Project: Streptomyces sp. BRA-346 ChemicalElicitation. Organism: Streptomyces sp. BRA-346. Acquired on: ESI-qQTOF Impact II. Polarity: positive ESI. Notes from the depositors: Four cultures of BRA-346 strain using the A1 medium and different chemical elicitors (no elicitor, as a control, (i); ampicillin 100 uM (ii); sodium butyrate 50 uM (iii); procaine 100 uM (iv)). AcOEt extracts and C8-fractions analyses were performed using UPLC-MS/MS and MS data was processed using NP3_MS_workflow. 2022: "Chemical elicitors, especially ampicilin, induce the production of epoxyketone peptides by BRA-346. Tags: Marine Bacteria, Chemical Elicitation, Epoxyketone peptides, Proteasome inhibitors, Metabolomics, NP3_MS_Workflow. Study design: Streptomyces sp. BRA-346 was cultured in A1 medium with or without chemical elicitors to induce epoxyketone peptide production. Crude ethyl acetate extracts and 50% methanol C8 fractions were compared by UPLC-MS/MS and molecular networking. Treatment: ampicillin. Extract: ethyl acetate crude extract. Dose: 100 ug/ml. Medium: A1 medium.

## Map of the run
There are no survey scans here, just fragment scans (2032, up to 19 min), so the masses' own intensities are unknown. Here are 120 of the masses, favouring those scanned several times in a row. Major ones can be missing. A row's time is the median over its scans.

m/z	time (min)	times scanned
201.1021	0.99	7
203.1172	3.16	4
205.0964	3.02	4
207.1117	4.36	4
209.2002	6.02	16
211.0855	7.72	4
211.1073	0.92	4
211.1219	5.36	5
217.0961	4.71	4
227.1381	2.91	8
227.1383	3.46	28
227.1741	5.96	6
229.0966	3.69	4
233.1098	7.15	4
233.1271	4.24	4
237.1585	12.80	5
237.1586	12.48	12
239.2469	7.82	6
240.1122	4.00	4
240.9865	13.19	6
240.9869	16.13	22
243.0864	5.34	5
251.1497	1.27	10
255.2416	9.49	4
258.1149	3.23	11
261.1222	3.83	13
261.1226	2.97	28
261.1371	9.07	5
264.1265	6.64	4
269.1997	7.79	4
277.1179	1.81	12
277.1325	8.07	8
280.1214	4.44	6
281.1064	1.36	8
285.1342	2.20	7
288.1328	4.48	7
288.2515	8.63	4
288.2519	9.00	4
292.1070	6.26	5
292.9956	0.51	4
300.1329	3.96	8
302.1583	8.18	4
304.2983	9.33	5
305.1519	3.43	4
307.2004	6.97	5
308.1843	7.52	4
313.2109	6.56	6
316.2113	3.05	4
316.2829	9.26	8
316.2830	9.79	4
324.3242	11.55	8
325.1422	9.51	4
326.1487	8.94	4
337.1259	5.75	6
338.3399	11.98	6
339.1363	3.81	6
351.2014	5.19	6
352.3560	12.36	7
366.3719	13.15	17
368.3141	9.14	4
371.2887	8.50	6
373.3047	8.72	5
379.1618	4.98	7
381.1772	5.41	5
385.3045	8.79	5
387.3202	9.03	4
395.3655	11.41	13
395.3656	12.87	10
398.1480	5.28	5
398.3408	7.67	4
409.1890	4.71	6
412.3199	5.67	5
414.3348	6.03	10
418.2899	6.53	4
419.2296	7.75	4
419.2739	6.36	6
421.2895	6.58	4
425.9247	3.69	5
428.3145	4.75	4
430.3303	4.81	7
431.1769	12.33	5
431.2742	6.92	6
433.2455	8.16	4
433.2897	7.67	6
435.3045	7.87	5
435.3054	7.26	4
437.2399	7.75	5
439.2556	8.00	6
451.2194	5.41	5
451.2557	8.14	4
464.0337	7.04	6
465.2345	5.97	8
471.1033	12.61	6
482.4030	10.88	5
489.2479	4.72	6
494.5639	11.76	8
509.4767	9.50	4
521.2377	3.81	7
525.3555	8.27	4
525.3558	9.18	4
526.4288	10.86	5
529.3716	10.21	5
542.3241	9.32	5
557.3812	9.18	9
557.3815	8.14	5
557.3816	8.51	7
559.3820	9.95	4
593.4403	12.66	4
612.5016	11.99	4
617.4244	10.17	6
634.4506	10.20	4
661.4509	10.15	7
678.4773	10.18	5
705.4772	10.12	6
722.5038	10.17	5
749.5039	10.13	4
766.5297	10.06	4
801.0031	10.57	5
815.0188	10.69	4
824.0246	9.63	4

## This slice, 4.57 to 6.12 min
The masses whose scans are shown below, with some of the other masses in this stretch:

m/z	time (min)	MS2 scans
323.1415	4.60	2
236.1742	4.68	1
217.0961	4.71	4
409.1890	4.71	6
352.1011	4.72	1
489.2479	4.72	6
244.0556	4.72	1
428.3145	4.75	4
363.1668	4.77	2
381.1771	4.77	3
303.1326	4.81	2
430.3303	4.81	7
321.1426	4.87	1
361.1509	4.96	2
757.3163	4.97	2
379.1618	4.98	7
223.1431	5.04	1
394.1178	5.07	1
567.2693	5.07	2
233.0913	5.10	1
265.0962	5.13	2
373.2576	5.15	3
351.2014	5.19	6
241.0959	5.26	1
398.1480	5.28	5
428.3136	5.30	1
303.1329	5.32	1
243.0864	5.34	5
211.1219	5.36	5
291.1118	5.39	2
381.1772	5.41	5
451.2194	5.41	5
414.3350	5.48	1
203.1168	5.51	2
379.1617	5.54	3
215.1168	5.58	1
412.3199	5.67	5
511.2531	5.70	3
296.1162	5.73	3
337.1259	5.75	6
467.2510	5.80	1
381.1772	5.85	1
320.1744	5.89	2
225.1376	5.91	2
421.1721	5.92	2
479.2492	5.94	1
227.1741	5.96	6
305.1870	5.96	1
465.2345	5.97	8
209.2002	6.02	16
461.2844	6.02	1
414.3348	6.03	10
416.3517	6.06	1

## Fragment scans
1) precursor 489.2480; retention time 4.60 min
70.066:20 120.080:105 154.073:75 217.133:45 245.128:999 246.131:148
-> Composition C28H33N4O4+; not identified further.
Peak formulas, by exact mass: 120.080 = C8H10N+; 217.133 = C13H17N2O+; 245.128 = C14H17N2O2+

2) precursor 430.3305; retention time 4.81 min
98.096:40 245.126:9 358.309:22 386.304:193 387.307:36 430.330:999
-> Composition C27H44NO3+; not identified further.
Peak formulas, by exact mass: 98.096 = C6H12N+; 358.309 = C24H40NO+ (loss of C3H4O2); 386.304 = C25H40NO2+ (loss of C2H4O); 430.330 = precursor

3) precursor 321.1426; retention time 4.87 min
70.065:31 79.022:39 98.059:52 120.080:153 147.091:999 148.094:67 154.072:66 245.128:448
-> Composition C16H21N2O5+; not identified further. This ion alone may not settle the call.
Peak formulas, by exact mass: 98.059 = C5H8NO+; 120.080 = C8H10N+; 147.091 = C9H11N2+ (loss of C7H10O5); 245.128 = C14H17N2O2+ (loss of C2H4O3)

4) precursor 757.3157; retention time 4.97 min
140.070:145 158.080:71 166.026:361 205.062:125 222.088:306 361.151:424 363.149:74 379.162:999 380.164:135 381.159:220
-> The ion at 379.162 would be the monomer if this is a proton-bound dimer. Small ions: 158.080 C7H12NO3+, 140.070 C7H10NO2+. Formula: undetermined. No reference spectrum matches.

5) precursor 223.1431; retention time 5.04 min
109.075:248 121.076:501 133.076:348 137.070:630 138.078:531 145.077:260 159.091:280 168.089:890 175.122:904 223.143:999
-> Composition C12H19N2O2+; not identified further.
Peak formulas, by exact mass: 109.075 = C6H9N2+ (loss of C6H10O2); 121.076 = C7H9N2+ (loss of C5H10O2); 133.076 = C8H9N2+ (loss of C4H10O2); 137.070 = C7H9N2O+ (loss of C5H10O); 138.078 = C7H10N2O+•; 159.091 = C10H11N2+; 168.089 = C8H12N2O2+•; 175.122 = C11H15N2+ (loss of CH4O2); 223.143 = precursor

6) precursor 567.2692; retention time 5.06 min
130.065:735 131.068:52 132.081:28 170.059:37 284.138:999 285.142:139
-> Composition C32H35N6O4+; not identified further.
Peak formulas, by exact mass: 130.065 = C9H8N+; 284.138 = C16H18N3O2+

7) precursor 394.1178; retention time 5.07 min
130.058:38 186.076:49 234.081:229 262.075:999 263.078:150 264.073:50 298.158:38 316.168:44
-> Ion C16H20N5O5S+, likely [M+H]+ of C16H19N5O5S; structure open.
Peak formulas, by exact mass: 186.076 = C9H8N5+; 234.081 = C6H12N5O5+ (loss of C10H8S); 262.075 = C11H12N5OS+ (loss of C5H8O4)

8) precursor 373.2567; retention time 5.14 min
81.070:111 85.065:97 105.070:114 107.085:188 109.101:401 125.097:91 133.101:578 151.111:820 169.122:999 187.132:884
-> Composition C20H37O6+; not identified further.
Peak formulas, by exact mass: 81.070 = C6H9+; 85.065 = C5H9O+; 105.070 = C8H9+; 107.085 = C8H11+; 109.101 = C8H13+; 133.101 = C10H13+; 151.111 = C10H15O+; 169.122 = C10H17O2+; 187.132 = C10H19O3+ (loss of C10H18O3)

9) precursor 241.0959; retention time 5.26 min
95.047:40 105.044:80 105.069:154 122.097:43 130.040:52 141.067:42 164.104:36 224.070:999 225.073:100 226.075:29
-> Ion C14H13N2O2+, likely [M+H]+ of C14H12N2O2; structure open.
Candidates for C14H12N2O2 [M+H]+, with the chance of each: 0.10 OC1=NC(c2ccc(O)cc2)Nc2ccccc21; 0.90 none of these
Peak formulas, by exact mass: 105.044 = C6H5N2+ (loss of C8H8O2); 105.069 = C8H9+ (loss of C6H4N2O2); 224.070 = C14H10NO2+ (loss of NH3)

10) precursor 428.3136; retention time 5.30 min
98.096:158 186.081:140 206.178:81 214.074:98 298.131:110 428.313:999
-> Best ion formula, uncertain: C27H42NO3+.

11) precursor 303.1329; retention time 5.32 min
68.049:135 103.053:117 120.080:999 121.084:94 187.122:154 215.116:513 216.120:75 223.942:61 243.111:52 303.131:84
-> Ion C16H19N2O4+, likely [M+H]+ of C16H18N2O4; structure open.
Peak formulas, by exact mass: 68.049 = C4H6N+; 103.053 = C8H7+; 120.080 = C8H10N+ (loss of C8H9NO4); 187.122 = C12H15N2+ (loss of C4H4O4); 215.116 = C13H15N2O+ (loss of C3H4O3); 243.111 = C14H15N2O2+ (loss of C2H4O2); 303.131 = precursor

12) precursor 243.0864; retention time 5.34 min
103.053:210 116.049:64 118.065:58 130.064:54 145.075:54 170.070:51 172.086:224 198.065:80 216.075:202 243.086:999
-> lumichrome, C12H10N4O2, [M+H]+, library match (level 2). SMILES Cc1cc2nc3[nH]c(=O)[nH]c(=O)c3nc2cc1C.
Peak formulas, by exact mass: 103.053 = C8H7+ (loss of C4H4N4O2); 116.049 = C8H6N+ (loss of C4H5N3O2); 118.065 = C8H8N+ (loss of C4H3N3O2); 130.064 = C9H8N+ (loss of C3H3N3O2); 145.075 = C9H9N2+ (loss of C3H2N2O2); 170.070 = C10H8N3+ (loss of C2H3NO2); 172.086 = C10H10N3+ (loss of C2HNO2); 198.065 = C11H8N3O+ (loss of CH3NO); 216.075 = C11H10N3O2+ (loss of HCN); 243.086 = precursor

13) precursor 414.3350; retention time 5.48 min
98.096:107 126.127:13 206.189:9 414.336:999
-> Ion C27H44NO2+, likely [M+H]+ of C27H43NO2; structure open.
Candidates for C27H43NO2 [M+H]+, with the chance of each: 0.42 Veralkamine, CC1CCC(C(C)C2(C)C3=CCC4C(CC=C5CC(O)CCC54C)C3CC2O)NC1; 0.16 Petiline, CC1CCC(C(C)C2CCC3C4CC(=O)C5CC(O)CCC5(C)C4CCC23C)=NC1; 0.11 Ziebeimine, CC1CCC2C(C)C3=C(CN2C1)C1CC2C(CC(O)C4CC(O)CCC42C)C1CC3; 0.31 none of these
Peak formulas, by exact mass: 98.096 = C6H12N+; 126.127 = C8H16N+; 206.189 = C14H24N+; 414.336 = precursor

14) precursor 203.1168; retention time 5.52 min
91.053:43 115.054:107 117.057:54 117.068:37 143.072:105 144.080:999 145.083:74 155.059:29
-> [M+H]+ of N-Acetyltryptamine (C12H14N2O); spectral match. CC(=O)NCCc1c[nH]c2ccccc12.
Peak formulas, by exact mass: 91.053 = C7H7+ (loss of C5H8N2O); 115.054 = C9H7+ (loss of C3H8N2O); 143.072 = C10H9N+•; 144.080 = C10H10N+ (*CCc1c[nH]c2ccccc12); 155.059 = C10H7N2+

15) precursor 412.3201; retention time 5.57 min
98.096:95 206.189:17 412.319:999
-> Composition C27H42NO2+; not identified further.
Peak formulas, by exact mass: 98.096 = C6H12N+; 206.189 = C14H24N+; 412.319 = precursor

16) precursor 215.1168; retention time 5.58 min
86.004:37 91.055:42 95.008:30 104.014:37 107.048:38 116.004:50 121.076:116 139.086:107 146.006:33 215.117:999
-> Ion C13H15N2O+, likely [M+H]+ of C13H14N2O; structure open. This scan alone may not settle the call.
Candidates for C13H14N2O [M+H]+, with the chance of each: 0.07 4-[(5,6-dimethylpyrazin-2-yl)methyl]phenol, Cc1ncc(Cc2ccc(O)cc2)nc1C; 0.03 Cc1cnc(C)c(Cc2ccc(O)cc2)n1 (in silico); 0.90 none of these
Peak formulas, by exact mass: 91.055 = C7H7+ (loss of C6H8N2O); 107.048 = C7H7O+ (loss of C6H8N2); 121.076 = C7H9N2+ (loss of C6H6O); 139.086 = C7H11N2O+ (loss of C6H4); 215.117 = precursor

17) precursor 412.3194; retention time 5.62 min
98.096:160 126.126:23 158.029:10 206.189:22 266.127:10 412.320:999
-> Composition C27H42NO2+; not identified further.
Peak formulas, by exact mass: 98.096 = C6H12N+; 206.189 = C14H24N+; 412.320 = precursor

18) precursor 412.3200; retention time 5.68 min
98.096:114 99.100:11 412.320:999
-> Composition C27H42NO2+; not identified further.
Peak formulas, by exact mass: 98.096 = C6H12N+; 412.320 = precursor

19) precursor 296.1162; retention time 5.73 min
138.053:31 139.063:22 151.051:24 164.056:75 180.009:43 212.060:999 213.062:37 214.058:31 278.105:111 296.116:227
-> Best ion formula, uncertain: C12H18N5O2S+.
Peak formulas, by exact mass: 164.056 = C6H6N5O+ (loss of C6H12OS); 212.060 = C7H10N5OS+ (loss of C5H8O); 278.105 = C12H16N5OS+ (loss of H2O); 296.116 = precursor

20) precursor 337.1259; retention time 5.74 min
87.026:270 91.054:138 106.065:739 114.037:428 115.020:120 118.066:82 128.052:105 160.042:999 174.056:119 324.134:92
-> Small ions: 106.065 C7H8N+, 91.054 C7H7+. Formula: undetermined. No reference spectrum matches.

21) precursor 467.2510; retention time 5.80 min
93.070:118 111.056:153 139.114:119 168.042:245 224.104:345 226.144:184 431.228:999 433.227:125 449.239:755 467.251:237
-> Precursor loses H2O to 449.239, 2 H2O to 431.228. Small ions: 93.070 C7H9+. Formula: undetermined. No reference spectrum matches.

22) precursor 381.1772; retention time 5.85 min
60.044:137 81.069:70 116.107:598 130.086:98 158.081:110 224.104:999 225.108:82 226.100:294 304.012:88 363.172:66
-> Small ions: 158.081 C7H12NO3+, 130.086 C6H12NO2+, 116.107 C6H14NO+, 81.069 C6H9+, 60.044 C2H6NO+. Formula: undetermined. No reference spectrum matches.

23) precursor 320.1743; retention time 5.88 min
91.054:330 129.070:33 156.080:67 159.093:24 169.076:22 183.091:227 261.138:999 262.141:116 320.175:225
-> Ion C20H22N3O+, likely [M+H]+ of C20H21N3O; structure open.
Candidates for C20H21N3O [M+H]+, with the chance of each: 0.17 CC(=O)NC(Cc1ccccc1)c1ncc(Cc2ccccc2)[nH]1 (in silico); 0.83 none of these
Peak formulas, by exact mass: 91.054 = C7H7+; 156.080 = C11H10N+ (loss of C9H12N2O); 183.091 = C12H11N2+ (loss of C8H11NO); 261.138 = C18H17N2+ (loss of C2H5NO); 320.175 = precursor

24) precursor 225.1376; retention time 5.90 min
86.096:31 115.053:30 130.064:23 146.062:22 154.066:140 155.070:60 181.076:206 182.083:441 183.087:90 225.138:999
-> Best ion formula, uncertain: C15H17N2+. The call may need more than this one scan.
Candidates for C15H16N2 [M+H]+, with the chance of each: 0.27 1-(2-methylpropyl)-9H-pyrido[3,4-b]indole, CC(C)Cc1nccc2c1[nH]c1ccccc12; 0.11 1-butyl-9H-pyrido[3,4-b]indole, CCCCc1nccc2c1[nH]c1ccccc12; 0.03 Marinoquinoline B, CC(C)Cc1nc2ccccc2c2cc[nH]c12; 0.59 none of these
Peak formulas, by exact mass: 86.096 = C5H12N+ (loss of C10H5N); 115.053 = C9H7+ (loss of C6H10N2); 130.064 = C9H8N+ (loss of C6H9N); 181.076 = C12H9N2+ (loss of C3H8); 182.083 = C12H10N2+•; 225.138 = precursor

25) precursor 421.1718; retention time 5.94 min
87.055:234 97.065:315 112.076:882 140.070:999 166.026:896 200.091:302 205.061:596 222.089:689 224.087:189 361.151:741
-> Precursor loses C2H4O2 to 361.151. Small ions: 140.070 C7H10NO2+, 112.076 C6H10NO+, 97.065 C6H9O+, 87.055 C3H7N2O+. Formula: undetermined. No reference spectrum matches.

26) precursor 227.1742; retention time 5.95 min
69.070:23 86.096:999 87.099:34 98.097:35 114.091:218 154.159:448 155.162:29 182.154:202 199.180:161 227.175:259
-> Composition C12H23N2O2+; not identified further.
Peak formulas, by exact mass: 86.096 = C5H12N+ (loss of C7H11NO2); 114.091 = C6H12NO+ (loss of C6H11NO); 154.159 = C10H20N+ (loss of C2H3NO2); 182.154 = C11H20NO+ (loss of CH3NO); 199.180 = C11H23N2O+ (loss of CO); 227.175 = precursor

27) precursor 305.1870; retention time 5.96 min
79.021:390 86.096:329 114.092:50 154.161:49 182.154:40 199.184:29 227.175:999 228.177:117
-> Small ions: 86.096 C5H12N+. Commonly read as 86.096 (leucine or isoleucine immonium), though other structures fit. Formula candidates: C14H29N2O3S+ 0.10. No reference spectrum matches.

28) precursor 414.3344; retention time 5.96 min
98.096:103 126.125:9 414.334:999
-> Ion C27H44NO2+, likely [M+H]+ of C27H43NO2; structure open.
Candidates for C27H43NO2 [M+H]+, with the chance of each: 0.34 Rubijervine, CC1CCC2C(C)C3C(CC4C5CC=C6CC(O)CCC6(C)C5CC(O)C43C)N2C1; 0.16 Ziebeimine, CC1CCC2C(C)C3=C(CN2C1)C1CC2C(CC(O)C4CC(O)CCC42C)C1CC3; 0.13 Veralkamine, CC1CCC(C(C)C2(C)C3=CCC4C(CC=C5CC(O)CCC54C)C3CC2O)NC1; 0.06 Isorubijervine, CC1CCC2C(C)C3C(CC4C5CC=C6CC(O)CCC6(C)C5CCC43CO)N2C1; 0.04 CC1CCC(C(C)C2CC(=O)C3=C4CCC5CC(O)CCC5(C)C4CCC32C)NC1; 0.27 none of these
Peak formulas, by exact mass: 98.096 = C6H12N+; 414.334 = precursor

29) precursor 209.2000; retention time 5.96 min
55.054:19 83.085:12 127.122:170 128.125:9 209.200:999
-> Ion C13H25N2+, likely [M+H]+ of C13H24N2; structure open.
Peak formulas, by exact mass: 55.054 = C4H7+ (loss of C9H18N2); 83.085 = C6H11+ (loss of C7H14N2); 127.122 = C7H15N2+ (loss of C6H10); 209.200 = precursor

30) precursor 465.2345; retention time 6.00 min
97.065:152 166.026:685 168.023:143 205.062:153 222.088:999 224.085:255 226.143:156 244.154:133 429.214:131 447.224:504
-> Precursor loses H2O to 447.224, 2 H2O to 429.214. Small ions: 97.065 C6H9O+. Formula: undetermined. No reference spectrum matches.

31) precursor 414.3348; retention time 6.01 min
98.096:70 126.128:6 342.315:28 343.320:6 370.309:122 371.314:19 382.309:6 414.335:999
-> Ion C27H44NO2+, likely [M+H]+ of C27H43NO2; structure open.
Candidates for C27H43NO2 [M+H]+, with the chance of each: 0.22 Ziebeimine, CC1CCC2C(C)C3=C(CN2C1)C1CC2C(CC(O)C4CC(O)CCC42C)C1CC3; 0.14 Rubijervine, CC1CCC2C(C)C3C(CC4C5CC=C6CC(O)CCC6(C)C5CC(O)C43C)N2C1; 0.64 none of these
Peak formulas, by exact mass: 98.096 = C6H12N+; 126.128 = C8H16N+; 342.315 = C24H40N+ (loss of C3H4O2); 370.309 = C25H40NO+ (loss of C2H4O); 382.309 = C26H40NO+ (loss of CH4O); 414.335 = precursor

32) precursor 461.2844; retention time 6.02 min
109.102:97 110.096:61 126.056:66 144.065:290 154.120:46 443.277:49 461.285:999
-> Small ions: 144.065 C6H10NO3+, 110.096 C7H12N+. Formula: undetermined. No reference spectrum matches.

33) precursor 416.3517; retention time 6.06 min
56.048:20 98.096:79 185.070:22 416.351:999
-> Best ion formula, uncertain: C27H46NO2+. This scan alone may not settle the call.
Candidates for C27H45NO2 [M+H]+, with the chance of each: 0.16 Hupehenine, CC1CCC2C(C)C3CCC4C(CC5C4CC(O)C4CC(O)CCC45C)C3CN2C1; 0.08 Teinemine, CC1CCC(C(C)C2C(O)CC3C4CC=C5CC(O)CCC5(C)C4CCC32C)NC1; 0.03 CC1CCC2C(C)C3CCC4C(CC5C4CCC4(O)CC(O)CCC54C)C3CN2C1; 0.73 none of these
Peak formulas, by exact mass: 98.096 = C6H12N+; 416.351 = precursor

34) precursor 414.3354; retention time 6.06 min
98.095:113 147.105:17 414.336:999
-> Ion C27H44NO2+, likely [M+H]+ of C27H43NO2; structure open. This scan alone may not settle the call.
Candidates for C27H43NO2 [M+H]+, with the chance of each: 0.20 Ziebeimine, CC1CCC2C(C)C3=C(CN2C1)C1CC2C(CC(O)C4CC(O)CCC42C)C1CC3; 0.13 Rubijervine, CC1CCC2C(C)C3C(CC4C5CC=C6CC(O)CCC6(C)C5CC(O)C43C)N2C1; 0.67 none of these
Peak formulas, by exact mass: 98.095 = C6H12N+; 414.336 = precursor

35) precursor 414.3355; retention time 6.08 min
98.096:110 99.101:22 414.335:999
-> Ion C27H44NO2+, likely [M+H]+ of C27H43NO2; structure open. This scan alone may not settle the call.
Candidates for C27H43NO2 [M+H]+, with the chance of each: 0.20 Ziebeimine, CC1CCC2C(C)C3=C(CN2C1)C1CC2C(CC(O)C4CC(O)CCC42C)C1CC3; 0.13 Rubijervine, CC1CCC2C(C)C3C(CC4C5CC=C6CC(O)CCC6(C)C5CC(O)C43C)N2C1; 0.67 none of these
Peak formulas, by exact mass: 98.096 = C6H12N+; 414.335 = precursor

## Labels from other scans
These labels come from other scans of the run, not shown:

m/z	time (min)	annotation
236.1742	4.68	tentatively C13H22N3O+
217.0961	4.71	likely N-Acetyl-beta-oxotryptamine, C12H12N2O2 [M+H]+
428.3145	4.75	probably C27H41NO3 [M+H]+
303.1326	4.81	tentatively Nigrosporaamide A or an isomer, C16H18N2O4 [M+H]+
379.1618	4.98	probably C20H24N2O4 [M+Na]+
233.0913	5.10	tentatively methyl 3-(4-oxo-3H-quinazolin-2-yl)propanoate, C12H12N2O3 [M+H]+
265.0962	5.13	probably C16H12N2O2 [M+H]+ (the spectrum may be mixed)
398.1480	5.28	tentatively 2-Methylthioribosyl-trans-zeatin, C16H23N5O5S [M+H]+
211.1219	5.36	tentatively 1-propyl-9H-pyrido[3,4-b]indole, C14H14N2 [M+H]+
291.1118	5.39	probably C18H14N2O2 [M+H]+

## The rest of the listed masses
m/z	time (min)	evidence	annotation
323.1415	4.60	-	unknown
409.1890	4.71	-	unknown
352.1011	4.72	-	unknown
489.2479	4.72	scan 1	C28H33N4O4+
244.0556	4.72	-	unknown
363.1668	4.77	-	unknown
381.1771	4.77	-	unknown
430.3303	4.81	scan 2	C27H44NO3+
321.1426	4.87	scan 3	probably C16H21N2O5+
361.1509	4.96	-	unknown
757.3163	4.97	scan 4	unknown
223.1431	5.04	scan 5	C12H19N2O2+
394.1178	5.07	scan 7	probably C16H19N5O5S [M+H]+
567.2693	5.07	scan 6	C32H35N6O4+
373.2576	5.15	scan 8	C20H37O6+
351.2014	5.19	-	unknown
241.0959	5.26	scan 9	probably C14H12N2O2 [M+H]+
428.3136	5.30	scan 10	tentatively C27H42NO3+
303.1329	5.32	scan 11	probably C16H18N2O4 [M+H]+
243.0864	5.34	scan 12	putatively lumichrome, C12H10N4O2 [M+H]+
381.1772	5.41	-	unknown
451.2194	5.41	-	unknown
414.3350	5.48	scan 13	probably C27H43NO2 [M+H]+
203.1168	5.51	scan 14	putatively N-Acetyltryptamine, C12H14N2O [M+H]+
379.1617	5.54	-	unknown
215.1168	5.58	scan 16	probably C13H14N2O [M+H]+
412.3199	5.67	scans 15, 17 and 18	C27H42NO2+
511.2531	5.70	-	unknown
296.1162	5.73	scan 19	tentatively C12H18N5O2S+
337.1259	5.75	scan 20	unknown
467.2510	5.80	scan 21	unknown
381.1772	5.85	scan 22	unknown
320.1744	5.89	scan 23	probably C20H21N3O [M+H]+
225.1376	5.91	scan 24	tentatively C15H17N2+
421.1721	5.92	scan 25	unknown
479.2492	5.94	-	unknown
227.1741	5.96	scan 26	C12H23N2O2+
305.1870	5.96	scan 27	unknown
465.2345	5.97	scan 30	unknown
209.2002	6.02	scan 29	probably C13H24N2 [M+H]+
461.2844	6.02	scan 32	unknown
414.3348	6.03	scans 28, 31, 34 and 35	probably C27H43NO2 [M+H]+
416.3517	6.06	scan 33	tentatively C27H46NO2+